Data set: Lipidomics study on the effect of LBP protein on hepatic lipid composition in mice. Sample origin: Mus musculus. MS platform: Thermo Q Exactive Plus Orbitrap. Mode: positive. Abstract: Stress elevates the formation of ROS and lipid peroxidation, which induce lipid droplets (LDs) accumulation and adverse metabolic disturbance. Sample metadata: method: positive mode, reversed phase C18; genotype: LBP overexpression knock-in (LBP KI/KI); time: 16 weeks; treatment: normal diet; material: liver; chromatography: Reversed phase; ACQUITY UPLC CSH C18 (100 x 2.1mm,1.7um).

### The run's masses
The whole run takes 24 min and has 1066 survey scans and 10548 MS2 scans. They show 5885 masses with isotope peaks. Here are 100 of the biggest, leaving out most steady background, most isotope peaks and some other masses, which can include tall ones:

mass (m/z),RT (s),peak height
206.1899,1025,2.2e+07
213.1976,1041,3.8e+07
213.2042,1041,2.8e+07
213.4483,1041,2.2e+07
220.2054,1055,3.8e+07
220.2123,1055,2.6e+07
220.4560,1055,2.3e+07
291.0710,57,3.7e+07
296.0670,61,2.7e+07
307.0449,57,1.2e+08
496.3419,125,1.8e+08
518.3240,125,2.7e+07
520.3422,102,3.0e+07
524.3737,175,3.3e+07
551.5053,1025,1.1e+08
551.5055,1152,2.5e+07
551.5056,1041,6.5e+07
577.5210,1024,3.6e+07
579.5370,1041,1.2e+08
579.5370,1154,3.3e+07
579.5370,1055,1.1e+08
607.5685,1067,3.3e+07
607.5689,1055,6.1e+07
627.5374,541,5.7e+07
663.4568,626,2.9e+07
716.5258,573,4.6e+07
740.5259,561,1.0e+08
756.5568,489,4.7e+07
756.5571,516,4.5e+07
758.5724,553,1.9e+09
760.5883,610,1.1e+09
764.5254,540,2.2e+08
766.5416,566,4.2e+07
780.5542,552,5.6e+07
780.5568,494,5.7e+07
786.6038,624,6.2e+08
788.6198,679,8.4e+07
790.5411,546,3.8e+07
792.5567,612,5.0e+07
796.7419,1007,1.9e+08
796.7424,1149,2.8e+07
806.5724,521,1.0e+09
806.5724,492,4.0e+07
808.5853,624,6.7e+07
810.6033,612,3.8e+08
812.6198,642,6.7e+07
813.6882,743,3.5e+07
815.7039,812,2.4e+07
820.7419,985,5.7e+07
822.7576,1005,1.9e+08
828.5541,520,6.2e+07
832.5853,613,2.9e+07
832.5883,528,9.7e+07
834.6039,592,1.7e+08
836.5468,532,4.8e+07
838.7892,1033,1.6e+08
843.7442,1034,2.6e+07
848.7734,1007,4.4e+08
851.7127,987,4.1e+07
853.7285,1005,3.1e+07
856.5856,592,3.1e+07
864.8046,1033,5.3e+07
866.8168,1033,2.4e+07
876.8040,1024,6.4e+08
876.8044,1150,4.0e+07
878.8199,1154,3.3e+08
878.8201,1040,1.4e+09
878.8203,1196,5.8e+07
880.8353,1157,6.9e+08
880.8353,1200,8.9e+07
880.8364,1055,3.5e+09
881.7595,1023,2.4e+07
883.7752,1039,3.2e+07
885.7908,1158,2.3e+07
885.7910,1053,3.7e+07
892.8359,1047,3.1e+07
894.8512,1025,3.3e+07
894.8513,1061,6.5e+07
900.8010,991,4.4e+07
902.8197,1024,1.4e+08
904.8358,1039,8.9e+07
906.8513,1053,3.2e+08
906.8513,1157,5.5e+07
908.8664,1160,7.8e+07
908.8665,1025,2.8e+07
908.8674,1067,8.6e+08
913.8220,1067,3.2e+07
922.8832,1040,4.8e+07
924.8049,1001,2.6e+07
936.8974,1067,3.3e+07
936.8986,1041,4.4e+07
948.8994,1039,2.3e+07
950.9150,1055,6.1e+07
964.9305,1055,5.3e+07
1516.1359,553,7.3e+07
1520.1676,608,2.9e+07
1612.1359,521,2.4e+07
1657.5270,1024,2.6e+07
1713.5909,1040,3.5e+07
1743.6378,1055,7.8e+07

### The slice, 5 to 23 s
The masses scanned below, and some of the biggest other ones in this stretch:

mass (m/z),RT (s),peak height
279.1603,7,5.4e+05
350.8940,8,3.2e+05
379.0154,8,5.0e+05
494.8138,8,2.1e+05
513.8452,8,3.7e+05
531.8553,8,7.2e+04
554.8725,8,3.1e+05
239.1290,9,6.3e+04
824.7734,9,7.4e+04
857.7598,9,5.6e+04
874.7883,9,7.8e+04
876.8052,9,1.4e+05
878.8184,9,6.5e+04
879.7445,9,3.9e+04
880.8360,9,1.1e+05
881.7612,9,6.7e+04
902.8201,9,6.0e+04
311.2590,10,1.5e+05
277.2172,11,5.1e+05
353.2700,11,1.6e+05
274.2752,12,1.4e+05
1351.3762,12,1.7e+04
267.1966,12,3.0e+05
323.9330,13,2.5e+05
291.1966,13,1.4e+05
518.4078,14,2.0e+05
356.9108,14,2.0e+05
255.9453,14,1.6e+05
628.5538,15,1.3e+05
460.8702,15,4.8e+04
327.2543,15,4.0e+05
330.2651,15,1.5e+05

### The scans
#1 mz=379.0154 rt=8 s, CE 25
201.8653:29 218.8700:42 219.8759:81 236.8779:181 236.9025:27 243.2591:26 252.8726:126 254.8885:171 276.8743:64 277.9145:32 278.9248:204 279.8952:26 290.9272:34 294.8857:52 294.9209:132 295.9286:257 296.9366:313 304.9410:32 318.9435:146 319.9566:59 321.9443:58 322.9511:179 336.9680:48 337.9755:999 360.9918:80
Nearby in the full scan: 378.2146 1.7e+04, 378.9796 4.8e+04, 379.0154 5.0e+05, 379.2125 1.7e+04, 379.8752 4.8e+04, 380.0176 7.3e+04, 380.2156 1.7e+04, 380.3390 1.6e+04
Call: Likely inorganic or metal-containing ion.

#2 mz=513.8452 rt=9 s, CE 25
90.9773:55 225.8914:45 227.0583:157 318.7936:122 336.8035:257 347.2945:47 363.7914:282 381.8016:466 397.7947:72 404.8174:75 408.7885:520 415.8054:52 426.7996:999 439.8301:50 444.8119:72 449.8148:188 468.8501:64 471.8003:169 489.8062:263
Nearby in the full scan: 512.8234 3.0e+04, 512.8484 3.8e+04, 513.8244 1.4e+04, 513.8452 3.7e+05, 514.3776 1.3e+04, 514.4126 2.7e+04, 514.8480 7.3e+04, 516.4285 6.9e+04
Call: Likely inorganic or metal-containing ion.

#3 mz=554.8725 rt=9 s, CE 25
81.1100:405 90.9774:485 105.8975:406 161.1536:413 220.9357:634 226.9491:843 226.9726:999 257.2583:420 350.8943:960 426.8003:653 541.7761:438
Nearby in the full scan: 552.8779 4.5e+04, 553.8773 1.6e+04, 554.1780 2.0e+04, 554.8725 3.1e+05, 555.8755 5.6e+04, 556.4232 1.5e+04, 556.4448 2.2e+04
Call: Likely inorganic or metal-containing ion.

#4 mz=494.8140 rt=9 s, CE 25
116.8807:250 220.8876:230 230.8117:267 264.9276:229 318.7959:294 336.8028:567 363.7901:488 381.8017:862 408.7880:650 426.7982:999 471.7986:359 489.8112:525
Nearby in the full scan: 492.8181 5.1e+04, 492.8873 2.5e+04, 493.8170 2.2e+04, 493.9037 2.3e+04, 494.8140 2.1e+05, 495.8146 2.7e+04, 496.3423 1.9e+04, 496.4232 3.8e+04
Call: Likely inorganic or metal-containing ion.

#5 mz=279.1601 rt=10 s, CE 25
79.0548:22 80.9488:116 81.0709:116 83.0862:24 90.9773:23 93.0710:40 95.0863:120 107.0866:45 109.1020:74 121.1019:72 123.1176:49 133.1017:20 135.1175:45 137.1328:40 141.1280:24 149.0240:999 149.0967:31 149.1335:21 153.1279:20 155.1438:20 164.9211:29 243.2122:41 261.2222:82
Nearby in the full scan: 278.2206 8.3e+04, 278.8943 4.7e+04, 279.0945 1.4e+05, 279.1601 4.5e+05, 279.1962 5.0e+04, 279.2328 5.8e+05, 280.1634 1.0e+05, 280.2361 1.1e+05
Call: Ion C16H23O4+, likely [M+H]+ of C16H22O4; structure open. Likely class: Benzene and substituted derivatives. The spectrum may be mixed.
Peaks:
- m/z 149.0240 C8H5O3+
- m/z 135.1175 C10H15+
- m/z 123.1176 C9H15+
- m/z 121.1019 C9H13+
- m/z 109.1020 C8H13+
- m/z 107.0866 C8H11+
- m/z 95.0863 C7H11+
- m/z 93.0710 C7H9+
- m/z 81.0709 C6H9+

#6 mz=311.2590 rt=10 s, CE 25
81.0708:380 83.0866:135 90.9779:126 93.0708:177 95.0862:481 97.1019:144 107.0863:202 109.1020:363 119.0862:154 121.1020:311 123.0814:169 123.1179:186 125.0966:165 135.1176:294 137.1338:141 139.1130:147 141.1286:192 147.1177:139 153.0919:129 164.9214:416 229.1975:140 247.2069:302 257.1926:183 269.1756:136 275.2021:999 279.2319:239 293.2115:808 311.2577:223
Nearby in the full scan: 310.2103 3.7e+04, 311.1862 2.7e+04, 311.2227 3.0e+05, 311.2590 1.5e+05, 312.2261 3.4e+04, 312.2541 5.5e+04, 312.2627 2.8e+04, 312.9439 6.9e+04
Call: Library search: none. No formula scored well. Low-mass fragments fit 141.1286 C9H17O+, 139.1130 C9H15O+, 137.1338 C10H17+, 135.1176 C10H15+, 123.1179 C9H15+, 123.0814 C8H11O+, 121.1020 C9H13+, 109.1020 C8H13+, 107.0863 C8H11+, 97.1019 C7H13+, 95.0862 C7H11+, 93.0708 C7H9+, 83.0866 C6H11+, 81.0708 C6H9+. The spectrum may be mixed.

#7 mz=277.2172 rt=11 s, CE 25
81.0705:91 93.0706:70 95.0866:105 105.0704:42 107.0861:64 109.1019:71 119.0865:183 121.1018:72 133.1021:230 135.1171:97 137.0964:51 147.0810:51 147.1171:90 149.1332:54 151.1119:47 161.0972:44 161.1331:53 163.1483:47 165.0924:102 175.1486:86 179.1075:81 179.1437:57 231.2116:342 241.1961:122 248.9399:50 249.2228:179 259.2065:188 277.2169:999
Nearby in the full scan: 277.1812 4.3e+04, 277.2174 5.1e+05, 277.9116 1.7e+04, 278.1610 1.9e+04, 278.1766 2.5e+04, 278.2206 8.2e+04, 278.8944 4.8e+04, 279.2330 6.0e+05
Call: Ion formula C18H29O2+; adduct and structure open.
Peaks:
- m/z 277.2169 C18H29O2+ (precursor)
- m/z 249.2228 C17H29O+
- m/z 241.1961 C18H25+
- m/z 179.1437 C12H19O+
- m/z 179.1075 C11H15O2+
- m/z 175.1486 C13H19+
- m/z 165.0924 C10H13O2+
- m/z 161.1331 C12H17+
- m/z 161.0972 C11H13O+
- m/z 149.1332 C11H17+
- m/z 147.1171 C11H15+
- m/z 147.0810 C10H11O+
- m/z 137.0964 C9H13O+
- m/z 135.1171 C10H15+
- m/z 133.1021 C10H13+
- m/z 121.1018 C9H13+
- m/z 119.0865 C9H11+
- m/z 109.1019 C8H13+
- m/z 107.0861 C8H11+
- m/z 105.0704 C8H9+
- m/z 95.0866 C7H11+
- m/z 93.0706 C7H9+
- m/z 81.0705 C6H9+

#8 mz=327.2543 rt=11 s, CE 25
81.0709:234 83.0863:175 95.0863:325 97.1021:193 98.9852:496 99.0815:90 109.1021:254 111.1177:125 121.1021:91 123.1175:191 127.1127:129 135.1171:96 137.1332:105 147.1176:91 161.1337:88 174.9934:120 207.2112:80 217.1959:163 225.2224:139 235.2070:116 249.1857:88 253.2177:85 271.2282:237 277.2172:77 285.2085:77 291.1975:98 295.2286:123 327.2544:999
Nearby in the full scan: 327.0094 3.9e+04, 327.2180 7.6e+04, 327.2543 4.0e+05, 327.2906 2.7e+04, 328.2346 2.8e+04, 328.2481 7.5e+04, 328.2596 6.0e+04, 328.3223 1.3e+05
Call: Ion formula C19H35O4+; adduct and structure open. A better scan would help confirm this.
Peaks:
- m/z 327.2544 C19H35O4+ (precursor)
- m/z 295.2286 C18H31O3+
- m/z 285.2085 C16H29O4+
- m/z 271.2282 C16H31O3+
- m/z 253.2177 C16H29O2+
- m/z 235.2070 C16H27O+
- m/z 225.2224 C15H29O+
- m/z 217.1959 C16H25+
- m/z 161.1337 C12H17+
- m/z 147.1176 C11H15+
- m/z 137.1332 C10H17+
- m/z 135.1171 C10H15+
- m/z 127.1127 C8H15O+
- m/z 123.1175 C9H15+
- m/z 121.1021 C9H13+
- m/z 111.1177 C8H15+
- m/z 109.1021 C8H13+
- m/z 99.0815 C6H11O+
- m/z 97.1021 C7H13+
- m/z 95.0863 C7H11+
- m/z 83.0863 C6H11+
- m/z 81.0709 C6H9+

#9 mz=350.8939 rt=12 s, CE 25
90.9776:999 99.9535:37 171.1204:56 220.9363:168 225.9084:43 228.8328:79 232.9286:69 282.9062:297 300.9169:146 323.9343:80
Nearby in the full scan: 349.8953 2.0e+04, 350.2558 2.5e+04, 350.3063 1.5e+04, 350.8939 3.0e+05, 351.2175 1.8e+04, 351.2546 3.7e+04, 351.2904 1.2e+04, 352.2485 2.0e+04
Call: Likely inorganic or metal-containing ion.

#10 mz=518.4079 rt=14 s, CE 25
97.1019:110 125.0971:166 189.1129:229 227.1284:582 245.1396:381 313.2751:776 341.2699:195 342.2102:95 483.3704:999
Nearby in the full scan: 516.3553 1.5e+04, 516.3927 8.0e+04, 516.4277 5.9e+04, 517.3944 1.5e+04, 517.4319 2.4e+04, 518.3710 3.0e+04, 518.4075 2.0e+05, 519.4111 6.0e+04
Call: Ion formula probably C28H56NO7+.
Peaks:
- m/z 483.3704 C28H51O6+
- m/z 313.2751 C19H37O3+
- m/z 245.1396 C12H21O5+
- m/z 189.1129 C9H17O4+
- m/z 125.0971 C8H13O+
- m/z 97.1019 C7H13+

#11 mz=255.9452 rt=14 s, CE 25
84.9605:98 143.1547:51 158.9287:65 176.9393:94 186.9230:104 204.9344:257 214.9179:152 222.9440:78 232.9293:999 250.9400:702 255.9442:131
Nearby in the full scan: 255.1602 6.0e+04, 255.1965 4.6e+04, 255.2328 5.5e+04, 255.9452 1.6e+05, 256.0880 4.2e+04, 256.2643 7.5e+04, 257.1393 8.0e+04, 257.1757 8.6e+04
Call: Likely inorganic or metal-containing ion. The spectrum may be mixed.

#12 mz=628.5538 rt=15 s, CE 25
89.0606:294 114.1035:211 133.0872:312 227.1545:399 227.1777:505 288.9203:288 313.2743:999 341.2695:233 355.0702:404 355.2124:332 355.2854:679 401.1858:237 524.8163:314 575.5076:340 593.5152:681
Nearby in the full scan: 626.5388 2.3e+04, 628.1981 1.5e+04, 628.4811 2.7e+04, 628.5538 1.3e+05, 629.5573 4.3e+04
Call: Ion formula C37H74NO6+; adduct and structure open. A better scan would help confirm this.

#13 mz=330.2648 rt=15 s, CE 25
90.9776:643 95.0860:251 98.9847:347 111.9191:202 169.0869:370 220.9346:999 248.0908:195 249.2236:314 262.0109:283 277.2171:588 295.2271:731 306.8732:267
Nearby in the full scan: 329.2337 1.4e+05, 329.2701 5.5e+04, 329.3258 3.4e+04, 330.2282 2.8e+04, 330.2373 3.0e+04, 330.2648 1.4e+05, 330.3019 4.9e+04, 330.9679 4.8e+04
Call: Ion formula C18H36NO4+; adduct and structure open. A better scan would help confirm this. The spectrum may be mixed.

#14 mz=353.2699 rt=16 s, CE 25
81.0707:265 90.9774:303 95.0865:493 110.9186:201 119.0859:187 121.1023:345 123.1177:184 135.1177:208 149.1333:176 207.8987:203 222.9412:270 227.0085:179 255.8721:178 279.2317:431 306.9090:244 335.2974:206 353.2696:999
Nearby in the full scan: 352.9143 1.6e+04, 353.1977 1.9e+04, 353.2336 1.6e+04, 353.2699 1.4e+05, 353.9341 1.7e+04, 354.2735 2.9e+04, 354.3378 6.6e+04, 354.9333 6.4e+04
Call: Ion formula probably C21H37O4+.

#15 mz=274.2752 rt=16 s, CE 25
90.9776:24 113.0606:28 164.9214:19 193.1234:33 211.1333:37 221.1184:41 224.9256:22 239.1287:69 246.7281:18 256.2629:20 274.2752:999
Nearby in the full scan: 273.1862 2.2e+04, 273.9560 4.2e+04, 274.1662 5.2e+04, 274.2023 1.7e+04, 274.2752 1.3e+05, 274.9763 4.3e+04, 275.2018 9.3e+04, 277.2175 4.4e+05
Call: Ion formula probably C16H36NO2+.

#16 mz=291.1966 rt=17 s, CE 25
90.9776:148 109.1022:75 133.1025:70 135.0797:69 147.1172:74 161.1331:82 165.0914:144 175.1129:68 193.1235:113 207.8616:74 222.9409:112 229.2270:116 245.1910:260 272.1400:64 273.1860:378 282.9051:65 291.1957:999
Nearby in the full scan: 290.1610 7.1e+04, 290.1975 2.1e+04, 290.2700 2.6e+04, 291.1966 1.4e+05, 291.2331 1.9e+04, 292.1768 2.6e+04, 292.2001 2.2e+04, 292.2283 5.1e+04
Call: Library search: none. No formula scored well. Neutral losses: H2O to 273.1860, CH2O2 to 245.1910. Low-mass fragments fit 133.1025 C10H13+, 109.1022 C8H13+.

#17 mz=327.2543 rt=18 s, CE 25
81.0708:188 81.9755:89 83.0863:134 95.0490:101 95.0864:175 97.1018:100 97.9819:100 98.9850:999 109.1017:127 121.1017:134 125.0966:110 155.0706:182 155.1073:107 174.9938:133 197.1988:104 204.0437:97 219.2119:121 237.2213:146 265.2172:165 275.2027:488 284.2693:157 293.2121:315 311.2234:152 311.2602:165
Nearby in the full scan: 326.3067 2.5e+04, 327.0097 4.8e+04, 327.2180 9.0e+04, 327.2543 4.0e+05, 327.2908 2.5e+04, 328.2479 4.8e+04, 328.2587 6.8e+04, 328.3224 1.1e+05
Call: Ion formula probably C19H35O4+.

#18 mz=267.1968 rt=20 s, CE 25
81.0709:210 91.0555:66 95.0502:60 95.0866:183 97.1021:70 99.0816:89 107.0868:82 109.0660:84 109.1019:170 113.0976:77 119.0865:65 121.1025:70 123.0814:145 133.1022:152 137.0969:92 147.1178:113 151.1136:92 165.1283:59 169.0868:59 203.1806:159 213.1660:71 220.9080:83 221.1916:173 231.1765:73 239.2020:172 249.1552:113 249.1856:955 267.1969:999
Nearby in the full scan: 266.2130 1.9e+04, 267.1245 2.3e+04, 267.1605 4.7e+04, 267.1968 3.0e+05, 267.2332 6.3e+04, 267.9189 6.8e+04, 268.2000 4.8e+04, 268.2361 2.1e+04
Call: Ion formula C16H27O3+; adduct and structure open.
Peaks:
- m/z 267.1969 C16H27O3+ (precursor)
- m/z 239.2020 C15H27O2+
- m/z 231.1765 C16H23O+
- m/z 221.1916 C15H25O+
- m/z 213.1660 C16H21+
- m/z 203.1806 C15H23+
- m/z 169.0868 C9H13O3+
- m/z 165.1283 C11H17O+
- m/z 151.1136 C10H15O+
- m/z 147.1178 C11H15+
- m/z 137.0969 C9H13O+
- m/z 133.1022 C10H13+
- m/z 123.0814 C8H11O+
- m/z 121.1025 C9H13+
- m/z 119.0865 C9H11+
- m/z 113.0976 C7H13O+
- m/z 109.1019 C8H13+
- m/z 109.0660 C7H9O+
- m/z 107.0868 C8H11+
- m/z 99.0816 C6H11O+
- m/z 97.1021 C7H13+
- m/z 95.0866 C7H11+
- m/z 95.0502 C6H7O+
- m/z 91.0555 C7H7+
- m/z 81.0709 C6H9+

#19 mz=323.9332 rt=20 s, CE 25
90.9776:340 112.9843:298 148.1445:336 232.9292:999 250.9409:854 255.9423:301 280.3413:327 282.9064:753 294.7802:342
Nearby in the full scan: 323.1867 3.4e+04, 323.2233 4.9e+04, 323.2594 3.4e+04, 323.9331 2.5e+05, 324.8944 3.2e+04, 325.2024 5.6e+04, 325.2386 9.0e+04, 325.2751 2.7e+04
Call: Likely inorganic or metal-containing ion.

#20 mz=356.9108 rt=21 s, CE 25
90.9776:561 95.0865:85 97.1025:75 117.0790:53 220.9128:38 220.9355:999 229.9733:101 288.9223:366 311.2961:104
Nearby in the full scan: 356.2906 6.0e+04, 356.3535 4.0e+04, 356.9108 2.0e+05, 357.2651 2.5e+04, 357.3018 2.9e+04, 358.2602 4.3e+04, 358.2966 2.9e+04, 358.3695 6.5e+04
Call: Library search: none. No formula scored well. Low-mass fragments fit 97.1025 C7H13+, 95.0865 C7H11+.

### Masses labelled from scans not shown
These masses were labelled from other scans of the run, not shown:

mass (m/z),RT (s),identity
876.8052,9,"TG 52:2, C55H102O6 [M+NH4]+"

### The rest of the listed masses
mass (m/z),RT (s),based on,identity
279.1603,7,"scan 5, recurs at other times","probably C16H22O4 [M+H]+ (the spectrum may be mixed) (perhaps background, or a peak's tail)"
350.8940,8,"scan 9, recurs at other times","probably an inorganic or metal-containing ion (perhaps background, or a peak's tail)"
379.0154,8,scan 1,probably an inorganic or metal-containing ion
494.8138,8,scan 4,probably an inorganic or metal-containing ion
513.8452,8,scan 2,probably an inorganic or metal-containing ion
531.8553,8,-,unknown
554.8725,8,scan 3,probably an inorganic or metal-containing ion
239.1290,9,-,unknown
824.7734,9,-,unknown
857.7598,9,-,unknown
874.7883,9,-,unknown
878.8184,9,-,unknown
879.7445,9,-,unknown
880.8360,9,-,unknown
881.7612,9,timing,probably [M+Na]+ of the molecule that gives 876.8052 (TG 52:2)
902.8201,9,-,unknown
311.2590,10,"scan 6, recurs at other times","unknown (perhaps background, or a peak's tail)"
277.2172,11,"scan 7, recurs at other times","C18H29O2+ (perhaps background, or a peak's tail)"
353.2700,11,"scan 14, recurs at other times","tentatively C21H37O4+ (perhaps background, or a peak's tail)"
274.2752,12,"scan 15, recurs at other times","tentatively C16H36NO2+ (perhaps background, or a peak's tail)"
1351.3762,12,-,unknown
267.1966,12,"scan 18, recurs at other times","C16H27O3+ (perhaps background, or a peak's tail)"
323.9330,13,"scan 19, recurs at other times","probably an inorganic or metal-containing ion (perhaps background, or a peak's tail)"
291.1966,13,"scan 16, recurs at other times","unknown (perhaps background, or a peak's tail)"
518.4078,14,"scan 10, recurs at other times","tentatively C28H56NO7+ (perhaps background, or a peak's tail)"
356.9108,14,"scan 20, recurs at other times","unknown (perhaps background, or a peak's tail)"
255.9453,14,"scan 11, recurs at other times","probably an inorganic or metal-containing ion (perhaps background, or a peak's tail)"
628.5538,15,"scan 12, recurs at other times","probably C37H74NO6+ (perhaps background, or a peak's tail)"
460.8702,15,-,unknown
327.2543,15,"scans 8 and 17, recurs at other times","probably C19H35O4+ (perhaps background, or a peak's tail)"
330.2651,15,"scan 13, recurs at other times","probably C18H36NO4+ (the spectrum may be mixed) (perhaps background, or a peak's tail)"

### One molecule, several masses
- At 9 s, 2 masses probably come from one molecule, TG 52:2 (C55H102O6): 876.8052 [M+NH4]+ and 881.7612 [M+Na]+.